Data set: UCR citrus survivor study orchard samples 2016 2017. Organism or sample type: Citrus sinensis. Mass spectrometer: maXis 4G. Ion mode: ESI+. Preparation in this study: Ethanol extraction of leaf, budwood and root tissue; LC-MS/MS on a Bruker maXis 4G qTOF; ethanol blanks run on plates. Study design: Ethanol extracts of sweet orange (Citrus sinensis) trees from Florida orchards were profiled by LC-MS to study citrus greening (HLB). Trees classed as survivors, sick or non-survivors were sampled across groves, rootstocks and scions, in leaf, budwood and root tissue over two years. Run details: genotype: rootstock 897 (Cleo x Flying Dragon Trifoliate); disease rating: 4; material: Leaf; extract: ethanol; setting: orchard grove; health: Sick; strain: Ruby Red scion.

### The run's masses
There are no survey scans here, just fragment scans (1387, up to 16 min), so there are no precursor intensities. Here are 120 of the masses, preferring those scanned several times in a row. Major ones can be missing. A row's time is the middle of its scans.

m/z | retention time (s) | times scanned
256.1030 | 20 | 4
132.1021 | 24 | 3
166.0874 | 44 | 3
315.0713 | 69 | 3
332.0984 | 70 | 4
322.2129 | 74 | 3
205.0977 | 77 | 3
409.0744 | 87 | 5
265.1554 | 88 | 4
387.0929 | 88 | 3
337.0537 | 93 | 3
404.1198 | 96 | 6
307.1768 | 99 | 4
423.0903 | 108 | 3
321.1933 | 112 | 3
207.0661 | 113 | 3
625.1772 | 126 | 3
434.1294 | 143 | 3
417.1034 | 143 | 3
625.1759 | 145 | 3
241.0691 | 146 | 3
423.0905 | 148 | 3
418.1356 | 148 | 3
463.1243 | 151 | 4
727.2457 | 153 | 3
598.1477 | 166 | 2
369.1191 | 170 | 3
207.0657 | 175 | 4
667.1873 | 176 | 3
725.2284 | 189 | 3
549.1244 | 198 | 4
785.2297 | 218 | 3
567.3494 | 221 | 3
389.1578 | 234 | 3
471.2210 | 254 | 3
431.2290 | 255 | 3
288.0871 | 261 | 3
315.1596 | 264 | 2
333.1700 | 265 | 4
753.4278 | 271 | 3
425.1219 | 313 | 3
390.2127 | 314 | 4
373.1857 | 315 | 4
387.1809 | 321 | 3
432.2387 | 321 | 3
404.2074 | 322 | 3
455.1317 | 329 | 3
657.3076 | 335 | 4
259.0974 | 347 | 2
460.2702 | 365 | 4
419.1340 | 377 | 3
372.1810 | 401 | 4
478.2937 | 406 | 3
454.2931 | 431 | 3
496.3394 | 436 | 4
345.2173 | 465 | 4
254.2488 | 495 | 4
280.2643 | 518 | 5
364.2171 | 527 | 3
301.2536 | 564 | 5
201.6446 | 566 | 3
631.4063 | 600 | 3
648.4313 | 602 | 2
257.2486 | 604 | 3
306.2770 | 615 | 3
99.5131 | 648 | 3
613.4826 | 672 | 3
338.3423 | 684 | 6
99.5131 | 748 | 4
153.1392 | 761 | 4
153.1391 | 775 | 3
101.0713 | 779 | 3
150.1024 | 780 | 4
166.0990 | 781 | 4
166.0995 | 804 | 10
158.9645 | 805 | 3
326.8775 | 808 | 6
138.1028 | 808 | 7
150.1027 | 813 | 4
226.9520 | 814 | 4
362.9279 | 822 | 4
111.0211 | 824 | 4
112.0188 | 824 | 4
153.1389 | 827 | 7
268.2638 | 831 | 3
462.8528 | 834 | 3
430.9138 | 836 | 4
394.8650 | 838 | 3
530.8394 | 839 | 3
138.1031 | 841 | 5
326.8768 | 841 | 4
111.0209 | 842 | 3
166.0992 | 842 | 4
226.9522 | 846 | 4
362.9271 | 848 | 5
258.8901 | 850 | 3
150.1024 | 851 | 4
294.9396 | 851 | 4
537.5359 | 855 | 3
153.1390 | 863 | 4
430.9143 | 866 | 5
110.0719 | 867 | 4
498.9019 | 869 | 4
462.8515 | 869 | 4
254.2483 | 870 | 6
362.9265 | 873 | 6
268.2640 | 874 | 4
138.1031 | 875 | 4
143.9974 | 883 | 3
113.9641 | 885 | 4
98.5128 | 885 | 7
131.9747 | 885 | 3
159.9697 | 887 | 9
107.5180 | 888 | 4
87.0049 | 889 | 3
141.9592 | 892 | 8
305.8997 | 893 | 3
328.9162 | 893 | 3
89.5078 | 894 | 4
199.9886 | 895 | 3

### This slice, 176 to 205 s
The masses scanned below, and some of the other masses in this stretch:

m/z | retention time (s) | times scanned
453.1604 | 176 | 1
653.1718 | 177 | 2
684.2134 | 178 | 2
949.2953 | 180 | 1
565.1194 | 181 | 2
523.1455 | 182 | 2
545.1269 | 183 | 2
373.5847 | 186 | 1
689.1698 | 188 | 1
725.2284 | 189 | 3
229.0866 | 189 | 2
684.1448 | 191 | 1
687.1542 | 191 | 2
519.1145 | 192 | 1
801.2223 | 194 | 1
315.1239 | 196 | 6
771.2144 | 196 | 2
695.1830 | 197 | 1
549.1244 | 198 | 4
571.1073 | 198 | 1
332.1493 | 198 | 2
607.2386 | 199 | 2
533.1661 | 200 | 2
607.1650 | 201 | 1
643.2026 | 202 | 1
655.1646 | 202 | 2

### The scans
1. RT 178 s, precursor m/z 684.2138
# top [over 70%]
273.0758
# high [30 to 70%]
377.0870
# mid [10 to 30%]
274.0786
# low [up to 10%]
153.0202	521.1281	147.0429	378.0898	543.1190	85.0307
Ion C30H38NO17+, likely [M+NH4]+ of C30H34O17; structure open. (p = 0.81).
Candidates for C30H34O17 [M+NH4]+, with the chance of each: 6''-O-Malonylnaringin, CC1OC(OC2C(Oc3cc(O)c4c(c3)OC(c3ccc(O)cc3)CC4=O)OC(COC(=O)CC(=O)O)C(O)C2O)C(O)C(O)C1O (0.11); CC1OC(Oc2ccc(C3CC(=O)c4c(O)cc(OC5OC(COC(=O)CC(=O)O)C(O)C(O)C5O)cc4O3)cc2)C(O)C(O)C1O (in silico) (0.04); not listed (0.85)
Assigned peaks: 147.0429 C9H7O2+; 273.0758 C15H13O5+; 377.0870 C18H17O9+; 521.1281 C24H25O13+

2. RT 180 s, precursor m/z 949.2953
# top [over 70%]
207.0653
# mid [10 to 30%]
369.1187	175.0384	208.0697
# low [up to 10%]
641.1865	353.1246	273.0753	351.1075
Ion C44H53O23+, likely [M+H]+ of C44H52O23; structure open. (p = 0.96).
Assigned peaks: 175.0384 C10H7O3+; 207.0653 C11H11O4+; 273.0753 C15H13O5+; 351.1075 C17H19O8+; 353.1246 C17H21O8+; 369.1187 C17H21O9+

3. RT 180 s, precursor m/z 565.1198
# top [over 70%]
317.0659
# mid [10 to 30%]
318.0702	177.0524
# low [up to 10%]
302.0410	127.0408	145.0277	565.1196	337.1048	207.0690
[M+H]+ of C25H24O15; a weak lead is COc1c(-c2ccc(O)c(O)c2)oc2cc(OC3OC(COC(=O)CC(=O)O)C(O)C(O)C3O)cc(O)c2c1=O or something close to it. (p = 0.52). Class: Flavonoids.
Assigned peaks: 145.0277 C9H5O2+; 317.0659 C16H13O7+; 337.1048 C20H17O5+; 565.1196 precursor

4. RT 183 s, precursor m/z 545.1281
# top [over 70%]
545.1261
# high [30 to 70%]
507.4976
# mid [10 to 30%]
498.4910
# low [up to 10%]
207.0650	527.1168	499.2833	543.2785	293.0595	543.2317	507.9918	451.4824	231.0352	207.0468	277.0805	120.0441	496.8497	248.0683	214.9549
Tentative composition C24H26NaO13+. Another ion of the same compound would help confirm this.

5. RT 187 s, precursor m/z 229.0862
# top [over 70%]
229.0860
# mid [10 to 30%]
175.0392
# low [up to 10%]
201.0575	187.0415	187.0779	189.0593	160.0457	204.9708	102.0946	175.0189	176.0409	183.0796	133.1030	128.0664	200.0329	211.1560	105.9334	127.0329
Tentative composition C14H13O3+.

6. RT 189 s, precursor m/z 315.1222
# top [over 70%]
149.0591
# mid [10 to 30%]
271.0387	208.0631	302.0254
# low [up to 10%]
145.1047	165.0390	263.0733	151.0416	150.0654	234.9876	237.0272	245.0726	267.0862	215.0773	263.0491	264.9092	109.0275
Ion C18H19O5+, likely [M+H]+ of C18H18O5; structure open. A better scan would help confirm this. (p = 0.84).
Candidates for C18H18O5 [M+H]+, with the chance of each: Diethylene glycol dibenzoate, O=C(OCCOCCOC(=O)c1ccccc1)c1ccccc1 (0.35); not listed (0.65)
Assigned peaks: 109.0275 C6H5O2+; 149.0591 C9H9O2+

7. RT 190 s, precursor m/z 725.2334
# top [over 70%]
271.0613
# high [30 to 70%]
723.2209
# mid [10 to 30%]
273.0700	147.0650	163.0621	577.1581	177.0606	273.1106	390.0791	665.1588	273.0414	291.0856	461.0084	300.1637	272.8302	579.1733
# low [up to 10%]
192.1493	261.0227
[M+H]+ of C33H40O18; a weak lead is Melitidin, CC1OC(OC2C(Oc3cc(O)c4c(c3)OC(c3ccc(O)cc3)CC4=O)OC(COC(=O)CC(C)(O)CC(=O)O)C(O)C2O)C(O)C(O)C1O or something close to it. A better scan would help confirm this. (p = 0.68).
Candidates for C33H40O18 [M+H]+, with the chance of each: Melitidin, CC1OC(OC2C(Oc3cc(O)c4c(c3)OC(c3ccc(O)cc3)CC4=O)OC(COC(=O)CC(C)(O)CC(=O)O)C(O)C2O)C(O)C(O)C1O (0.41); CC1OC(OC2C(Oc3cc(O)c4c(c3)OC(c3ccc(O)cc3)CC4=O)OC(CO)C(OC(=O)CC(C)(O)CC(=O)O)C2O)C(O)C(O)C1O (0.06); not listed (0.53)
Assigned peaks: 147.0650 C6H11O4+; 261.0227 C9H9O9+; 271.0613 C15H11O5+; 273.0414 C14H9O6+; 273.1106 C16H17O4+; 291.0856 C15H15O6+; 577.1581 C27H29O14+; 579.1733 C27H31O14+

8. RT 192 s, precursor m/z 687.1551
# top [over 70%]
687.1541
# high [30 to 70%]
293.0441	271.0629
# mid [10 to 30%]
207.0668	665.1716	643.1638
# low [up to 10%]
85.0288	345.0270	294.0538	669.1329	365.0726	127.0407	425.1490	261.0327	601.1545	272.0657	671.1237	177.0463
Tentative composition C30H32NaO17+. (p = 0.59).
Assigned peaks: 85.0288 C4H5O2+; 365.0726 C13H17O12+; 643.1638 C29H32NaO15+; 671.1237 C29H28NaO17+; 687.1541 precursor

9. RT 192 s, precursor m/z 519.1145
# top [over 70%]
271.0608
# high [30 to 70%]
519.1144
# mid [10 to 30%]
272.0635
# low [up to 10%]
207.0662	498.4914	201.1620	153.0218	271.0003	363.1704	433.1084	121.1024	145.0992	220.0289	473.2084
Ion C24H23O13+, likely [M+H]+ of C24H22O13; structure open. (p = 0.83).
Assigned peaks: 121.1024 C9H13+; 207.0662 C11H11O4+; 271.0608 C15H11O5+; 433.1084 C21H21O10+; 519.1144 precursor

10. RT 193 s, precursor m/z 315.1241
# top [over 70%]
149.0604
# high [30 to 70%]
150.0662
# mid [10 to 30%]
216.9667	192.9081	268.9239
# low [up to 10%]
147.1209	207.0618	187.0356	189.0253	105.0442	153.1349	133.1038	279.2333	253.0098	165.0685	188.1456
[M+H]+ of C18H18O5, probably Diethylene glycol dibenzoate, O=C(OCCOCCOC(=O)c1ccccc1)c1ccccc1. A better scan would help confirm this. (p = 0.76).
Candidates for C18H18O5 [M+H]+, with the chance of each: Diethylene glycol dibenzoate, O=C(OCCOCCOC(=O)c1ccccc1)c1ccccc1 (0.76); not listed (0.24)
Assigned peaks: 149.0604 C9H9O2+ (*CCOC(=O)c1ccccc1); 165.0685 C13H9+

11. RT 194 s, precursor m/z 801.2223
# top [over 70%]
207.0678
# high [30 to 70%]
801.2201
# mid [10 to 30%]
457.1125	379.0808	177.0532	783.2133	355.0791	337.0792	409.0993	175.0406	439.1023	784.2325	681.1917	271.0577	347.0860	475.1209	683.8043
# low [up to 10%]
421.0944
Tentative composition C38H41O19+. (p = 0.79).
Candidates, with the chance of each: 6'''-O-Sinapoylsaponarin, COc1cc(C=CC(=O)OCC2OC(Oc3cc4oc(-c5ccc(O)cc5)cc(=O)c4c(O)c3C3OC(CO)C(O)C(O)C3O)C(O)C(O)C2O)cc(OC)c1O as [M+H]+ (0.07); COc1cc(C=CC(=O)OCC2OC(Oc3c(-c4ccc(O)cc4)oc4cc(OC5OC(C)C(O)C(O)C5O)cc(O)c4c3=O)C(O)C(O)C2O)cc(OC)c1O as [M+H]+ (0.06); COc1cc(C=CC(=O)OC2C(COC3OC(CO)C(O)C(O)C3O)OC(Oc3cc4ccc(O)cc4[o+]c3-c3ccc(O)c(O)c3)C(O)C2O)cc(OC)c1O as [M]+ (0.04); 2''-O-(6-sinapoylglucosyl)isovitexin, COc1cc(C=CC(=O)OCC2OC(OC3C(c4c(O)cc5oc(-c6ccc(O)cc6)cc(=O)c5c4O)OC(CO)C(O)C3O)C(O)C(O)C2O)cc(OC)c1O as [M+H]+ (0.03); COc1cc(C=CC(=O)Oc2cc3oc(-c4ccc(OC5OC(CO)C(O)C(O)C5O)cc4)cc(=O)c3c(O)c2C2OC(CO)C(O)C(O)C2O)cc(OC)c1O as [M+H]+ (0.03); not listed (0.77)
Assigned peaks: 177.0532 C10H9O3+; 271.0577 C15H11O5+; 355.0791 C19H15O7+; 379.0808 C21H15O7+; 439.1023 C23H19O9+; 457.1125 C23H21O10+; 475.1209 C23H23O11+; 783.2133 C38H39O18+; 801.2201 precursor

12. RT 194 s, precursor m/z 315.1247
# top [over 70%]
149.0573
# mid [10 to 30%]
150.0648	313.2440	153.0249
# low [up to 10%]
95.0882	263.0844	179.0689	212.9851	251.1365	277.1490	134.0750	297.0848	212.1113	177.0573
Tentative composition C18H19O5+. A better scan would help confirm this. Some main peaks are unassigned, so the spectrum may be mixed.

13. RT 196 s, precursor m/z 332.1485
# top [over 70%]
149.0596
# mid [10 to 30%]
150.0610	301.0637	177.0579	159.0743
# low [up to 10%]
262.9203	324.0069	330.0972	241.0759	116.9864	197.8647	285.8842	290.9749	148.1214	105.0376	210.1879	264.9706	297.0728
Tentative composition C18H22NO5+. (p = 0.61).
Candidates for C18H18O5 [M+NH4]+, with the chance of each: Diethylene glycol dibenzoate, O=C(OCCOCCOC(=O)c1ccccc1)c1ccccc1 (0.13); not listed (0.87)
Assigned peaks: 149.0596 C9H9O2+

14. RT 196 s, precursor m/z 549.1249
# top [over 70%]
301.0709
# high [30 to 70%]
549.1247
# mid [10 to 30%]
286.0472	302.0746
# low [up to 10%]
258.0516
[M+H]+ of C25H24O14; a weak lead is Luteolin 4'-methyl ether 7-(6''-malonylglucoside), COc1ccc(-c2cc(=O)c3c(O)cc(OC4OC(COC(=O)CC(=O)O)C(O)C(O)C4O)cc3o2)cc1O or something close to it. (p = 0.52). Class: Flavonoids.
Candidates, with the chance of each: Luteolin 4'-methyl ether 7-(6''-malonylglucoside), COc1ccc(-c2cc(=O)c3c(O)cc(OC4OC(COC(=O)CC(=O)O)C(O)C(O)C4O)cc3o2)cc1O as [M+H]+ (0.17); Chrysoeriol 7-O-(6''-malonyl-glucoside), COc1cc(-c2cc(=O)c3c(O)cc(OC4OC(COC(=O)CC(=O)O)C(O)C(O)C4O)cc3o2)ccc1O as [M+H]+ (0.06); Peonidin 3-(6''-malonyl-glucoside), COc1cc(-c2[o+]c3cc(O)cc(O)c3cc2OC2OC(COC(=O)CC(=O)O)C(O)C(O)C2O)ccc1O as [M]+ (0.05); not listed (0.72)
Assigned peaks: 301.0709 C16H13O6+; 549.1247 precursor

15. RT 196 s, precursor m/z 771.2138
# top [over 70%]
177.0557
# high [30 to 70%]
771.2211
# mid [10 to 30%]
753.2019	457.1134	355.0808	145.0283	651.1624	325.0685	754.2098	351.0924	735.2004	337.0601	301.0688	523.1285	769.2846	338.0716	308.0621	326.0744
Tentative composition C37H39O18+. (p = 0.72).
Assigned peaks: 145.0283 C9H5O2+; 177.0557 C10H9O3+; 301.0688 C16H13O6+; 325.0685 C18H13O6+; 337.0601 C8H17O14+; 351.0924 C13H19O11+; 355.0808 C19H15O7+; 457.1134 C23H21O10+; 523.1285 C20H27O16+; 753.2019 C37H37O17+; 771.2211 precursor

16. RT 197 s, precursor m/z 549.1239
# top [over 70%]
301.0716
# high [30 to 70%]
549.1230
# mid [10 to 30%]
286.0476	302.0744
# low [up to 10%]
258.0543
[M+H]+ of C25H24O14; a weak lead is Luteolin 4'-methyl ether 7-(6''-malonylglucoside), COc1ccc(-c2cc(=O)c3c(O)cc(OC4OC(COC(=O)CC(=O)O)C(O)C(O)C4O)cc3o2)cc1O or something close to it. (p = 0.52).
Candidates, with the chance of each: Luteolin 4'-methyl ether 7-(6''-malonylglucoside), COc1ccc(-c2cc(=O)c3c(O)cc(OC4OC(COC(=O)CC(=O)O)C(O)C(O)C4O)cc3o2)cc1O as [M+H]+ (0.17); Chrysoeriol 7-O-(6''-malonyl-glucoside), COc1cc(-c2cc(=O)c3c(O)cc(OC4OC(COC(=O)CC(=O)O)C(O)C(O)C4O)cc3o2)ccc1O as [M+H]+ (0.06); Peonidin 3-(6''-malonyl-glucoside), COc1cc(-c2[o+]c3cc(O)cc(O)c3cc2OC2OC(COC(=O)CC(=O)O)C(O)C(O)C2O)ccc1O as [M]+ (0.05); not listed (0.72)
Assigned peaks: 301.0716 C16H13O6+; 549.1230 precursor

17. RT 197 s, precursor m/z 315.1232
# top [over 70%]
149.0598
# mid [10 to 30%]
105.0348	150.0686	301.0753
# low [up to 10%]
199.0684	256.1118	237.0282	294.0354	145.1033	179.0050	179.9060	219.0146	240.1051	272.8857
[M+H]+ of C18H18O5, probably Diethylene glycol dibenzoate, O=C(OCCOCCOC(=O)c1ccccc1)c1ccccc1. (p = 0.77).
Candidates for C18H18O5 [M+H]+, with the chance of each: Diethylene glycol dibenzoate, O=C(OCCOCCOC(=O)c1ccccc1)c1ccccc1 (0.77); not listed (0.23)
Assigned peaks: 149.0598 C9H9O2+ (*CCOC(=O)c1ccccc1)

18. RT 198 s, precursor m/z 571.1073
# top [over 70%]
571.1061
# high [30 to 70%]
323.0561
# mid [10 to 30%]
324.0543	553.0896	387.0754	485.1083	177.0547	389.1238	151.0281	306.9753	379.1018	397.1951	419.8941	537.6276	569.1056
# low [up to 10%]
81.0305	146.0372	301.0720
Elutes with scan 14, and the two masses fit one molecule, C25H24O14, as [M+H]+ there and [M+Na]+ here. That would make the ion C25H24NaO14+.

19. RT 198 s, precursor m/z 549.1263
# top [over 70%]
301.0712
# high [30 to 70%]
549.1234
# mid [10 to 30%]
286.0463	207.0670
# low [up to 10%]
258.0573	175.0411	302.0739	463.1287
The ion is C25H25O14+. A better scan would help confirm this. (p = 0.93).
Candidates for C25H24O14 [M+H]+, with the chance of each: COc1c(OC2OC(COC(=O)CC(=O)O)C(O)C(O)C2O)cc2occ(-c3ccc(O)cc3)c(=O)c2c1O (0.15); COc1c(OC2OC(COC(=O)CC(=O)O)C(O)C(O)C2O)cc2oc(-c3ccc(O)cc3)cc(=O)c2c1O (0.15); Chrysoeriol 7-O-(6''-malonyl-glucoside), COc1cc(-c2cc(=O)c3c(O)cc(OC4OC(COC(=O)CC(=O)O)C(O)C(O)C4O)cc3o2)ccc1O (0.09); Luteolin 4'-methyl ether 7-(6''-malonylglucoside), COc1ccc(-c2cc(=O)c3c(O)cc(OC4OC(COC(=O)CC(=O)O)C(O)C(O)C4O)cc3o2)cc1O (0.03); not listed (0.58)
Assigned peaks: 301.0712 C16H13O6+; 549.1234 precursor

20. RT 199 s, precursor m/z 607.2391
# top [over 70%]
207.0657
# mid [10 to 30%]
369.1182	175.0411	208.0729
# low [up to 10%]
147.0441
Ion C30H39O13+, likely [M+H]+ of C30H38O13; structure open. (p = 0.73).
Assigned peaks: 147.0441 C9H7O2+; 207.0657 C11H11O4+; 369.1182 C17H21O9+

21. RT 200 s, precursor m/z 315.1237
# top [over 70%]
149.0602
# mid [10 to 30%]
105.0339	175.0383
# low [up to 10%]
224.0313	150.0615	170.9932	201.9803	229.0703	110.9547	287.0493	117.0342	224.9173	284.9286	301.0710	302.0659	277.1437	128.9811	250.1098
Ion C18H19O5+, likely [M+H]+ of C18H18O5; structure open. A better scan would help confirm this. (p = 0.74).
Candidates for C18H18O5 [M+H]+, with the chance of each: Diethylene glycol dibenzoate, O=C(OCCOCCOC(=O)c1ccccc1)c1ccccc1 (0.12); not listed (0.88)
Assigned peaks: 105.0339 C7H5O+; 117.0342 C8H5O+; 128.9811 C4HO5+; 149.0602 C9H9O2+; 175.0383 C10H7O3+

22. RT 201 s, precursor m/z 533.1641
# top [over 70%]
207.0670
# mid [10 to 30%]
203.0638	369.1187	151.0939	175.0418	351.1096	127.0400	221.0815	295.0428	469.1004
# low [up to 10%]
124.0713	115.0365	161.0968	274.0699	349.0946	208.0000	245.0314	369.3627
Tentative composition C26H29O12+.

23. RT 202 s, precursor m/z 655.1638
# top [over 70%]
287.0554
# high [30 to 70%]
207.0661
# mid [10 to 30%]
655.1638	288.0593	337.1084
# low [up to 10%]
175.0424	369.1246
Ion C32H31O15+, likely [M+H]+ of C32H30O15; structure open. (p = 0.92). Class: Flavonoids.
Candidates for C32H30O15 [M+H]+, with the chance of each: COc1cc(C=CC(=O)OCC2OC(Oc3cc(O)c4c(=O)cc(-c5ccc(O)c(O)c5)oc4c3)C(O)C(O)C2O)cc(OC)c1O (in silico) (0.14); COc1cc(C=CC(=O)OC2C(CO)OC(Oc3cc4c(O)cc(=O)cc-4oc3-c3ccc(O)c(O)c3)C(O)C2O)cc(OC)c1O (0.05); COc1cc(C=CC(=O)OCC2OC(Oc3cc4c(=O)cc(O)cc-4oc3-c3ccc(O)c(O)c3)C(O)C(O)C2O)cc(OC)c1O (in silico) (0.05); COc1cc(C=CC(=O)OCC2OC(Oc3cc4oc(-c5ccc(O)cc5)cc(=O)c4c(O)c3O)C(O)C(O)C2O)cc(OC)c1O (in silico) (0.03); not listed (0.73)
Assigned peaks: 207.0661 C11H11O4+; 287.0554 C15H11O6+; 337.1084 C20H17O5+; 655.1638 precursor

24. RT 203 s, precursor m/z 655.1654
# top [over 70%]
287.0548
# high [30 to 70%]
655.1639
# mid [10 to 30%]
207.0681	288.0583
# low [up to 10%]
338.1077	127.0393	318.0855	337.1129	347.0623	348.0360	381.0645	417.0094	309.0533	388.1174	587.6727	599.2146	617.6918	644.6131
Tentative composition C32H31O15+. (p = 0.53).
Candidates for C32H30O15 [M+H]+, with the chance of each: COc1cc(C=CC(=O)Oc2cc3oc(-c4ccc(O)cc4)cc(=O)c3c(O)c2OC2OC(CO)C(O)C(O)C2O)cc(OC)c1O (0.34); not listed (0.66)
Assigned peaks: 127.0393 C6H7O3+; 287.0548 C15H11O6+; 337.1129 C13H21O10+; 347.0623 C13H15O11+; 381.0645 C13H17O13+; 655.1639 precursor

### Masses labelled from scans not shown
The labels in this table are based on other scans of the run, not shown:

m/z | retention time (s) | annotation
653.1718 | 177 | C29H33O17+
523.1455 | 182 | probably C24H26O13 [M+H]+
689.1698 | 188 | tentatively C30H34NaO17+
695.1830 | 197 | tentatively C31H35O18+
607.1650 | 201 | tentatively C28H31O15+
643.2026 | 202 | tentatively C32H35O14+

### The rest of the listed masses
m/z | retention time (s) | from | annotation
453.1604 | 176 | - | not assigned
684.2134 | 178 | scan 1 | probably C30H34O17 [M+NH4]+
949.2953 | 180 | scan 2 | probably C44H52O23 [M+H]+
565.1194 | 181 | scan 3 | tentatively COc1c(-c2ccc(O)c(O)c2)oc2cc(OC3OC(COC(=O)CC(=O)O)C(O)C(O)C3O)cc(O)c2c1=O or an isomer, C25H24O15 [M+H]+
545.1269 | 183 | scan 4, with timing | probably [M+Na]+ of the molecule that gives 523.1455 (C24H26O13)
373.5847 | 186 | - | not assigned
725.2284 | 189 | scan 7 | tentatively Melitidin or an isomer, C33H40O18 [M+H]+
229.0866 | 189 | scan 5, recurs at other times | tentatively C14H13O3+ (perhaps background, or a peak's tail)
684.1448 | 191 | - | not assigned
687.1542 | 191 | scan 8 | tentatively C30H32NaO17+
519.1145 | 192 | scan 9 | probably C24H22O13 [M+H]+
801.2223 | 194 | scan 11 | tentatively C38H41O19+
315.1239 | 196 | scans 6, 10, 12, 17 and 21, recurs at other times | likely Diethylene glycol dibenzoate, C18H18O5 [M+H]+, usually a lab contaminant (perhaps background, or a peak's tail)
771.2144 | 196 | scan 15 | tentatively C37H39O18+
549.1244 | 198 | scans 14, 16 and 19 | tentatively Luteolin 4'-methyl ether 7-(6''-malonylglucoside) or an isomer, C25H24O14 [M+H]+
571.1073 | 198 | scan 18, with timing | probably [M+Na]+ of the molecule that gives 549.1244 (C25H24O14)
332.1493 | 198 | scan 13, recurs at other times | tentatively C18H22NO5+ (perhaps background, or a peak's tail)
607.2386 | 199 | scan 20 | probably C30H38O13 [M+H]+
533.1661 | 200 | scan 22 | tentatively C26H29O12+
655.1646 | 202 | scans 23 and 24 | probably C32H30O15 [M+H]+

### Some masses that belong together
- At 182 s, 2 masses probably come from one molecule, C24H26O13: 523.1455 [M+H]+ and 545.1269 [M+Na]+.
- At 198 s, 2 masses probably come from one molecule, tentatively Luteolin 4'-methyl ether 7-(6''-malonylglucoside) or an isomer (C25H24O14): 549.1244 [M+H]+ and 571.1073 [M+Na]+.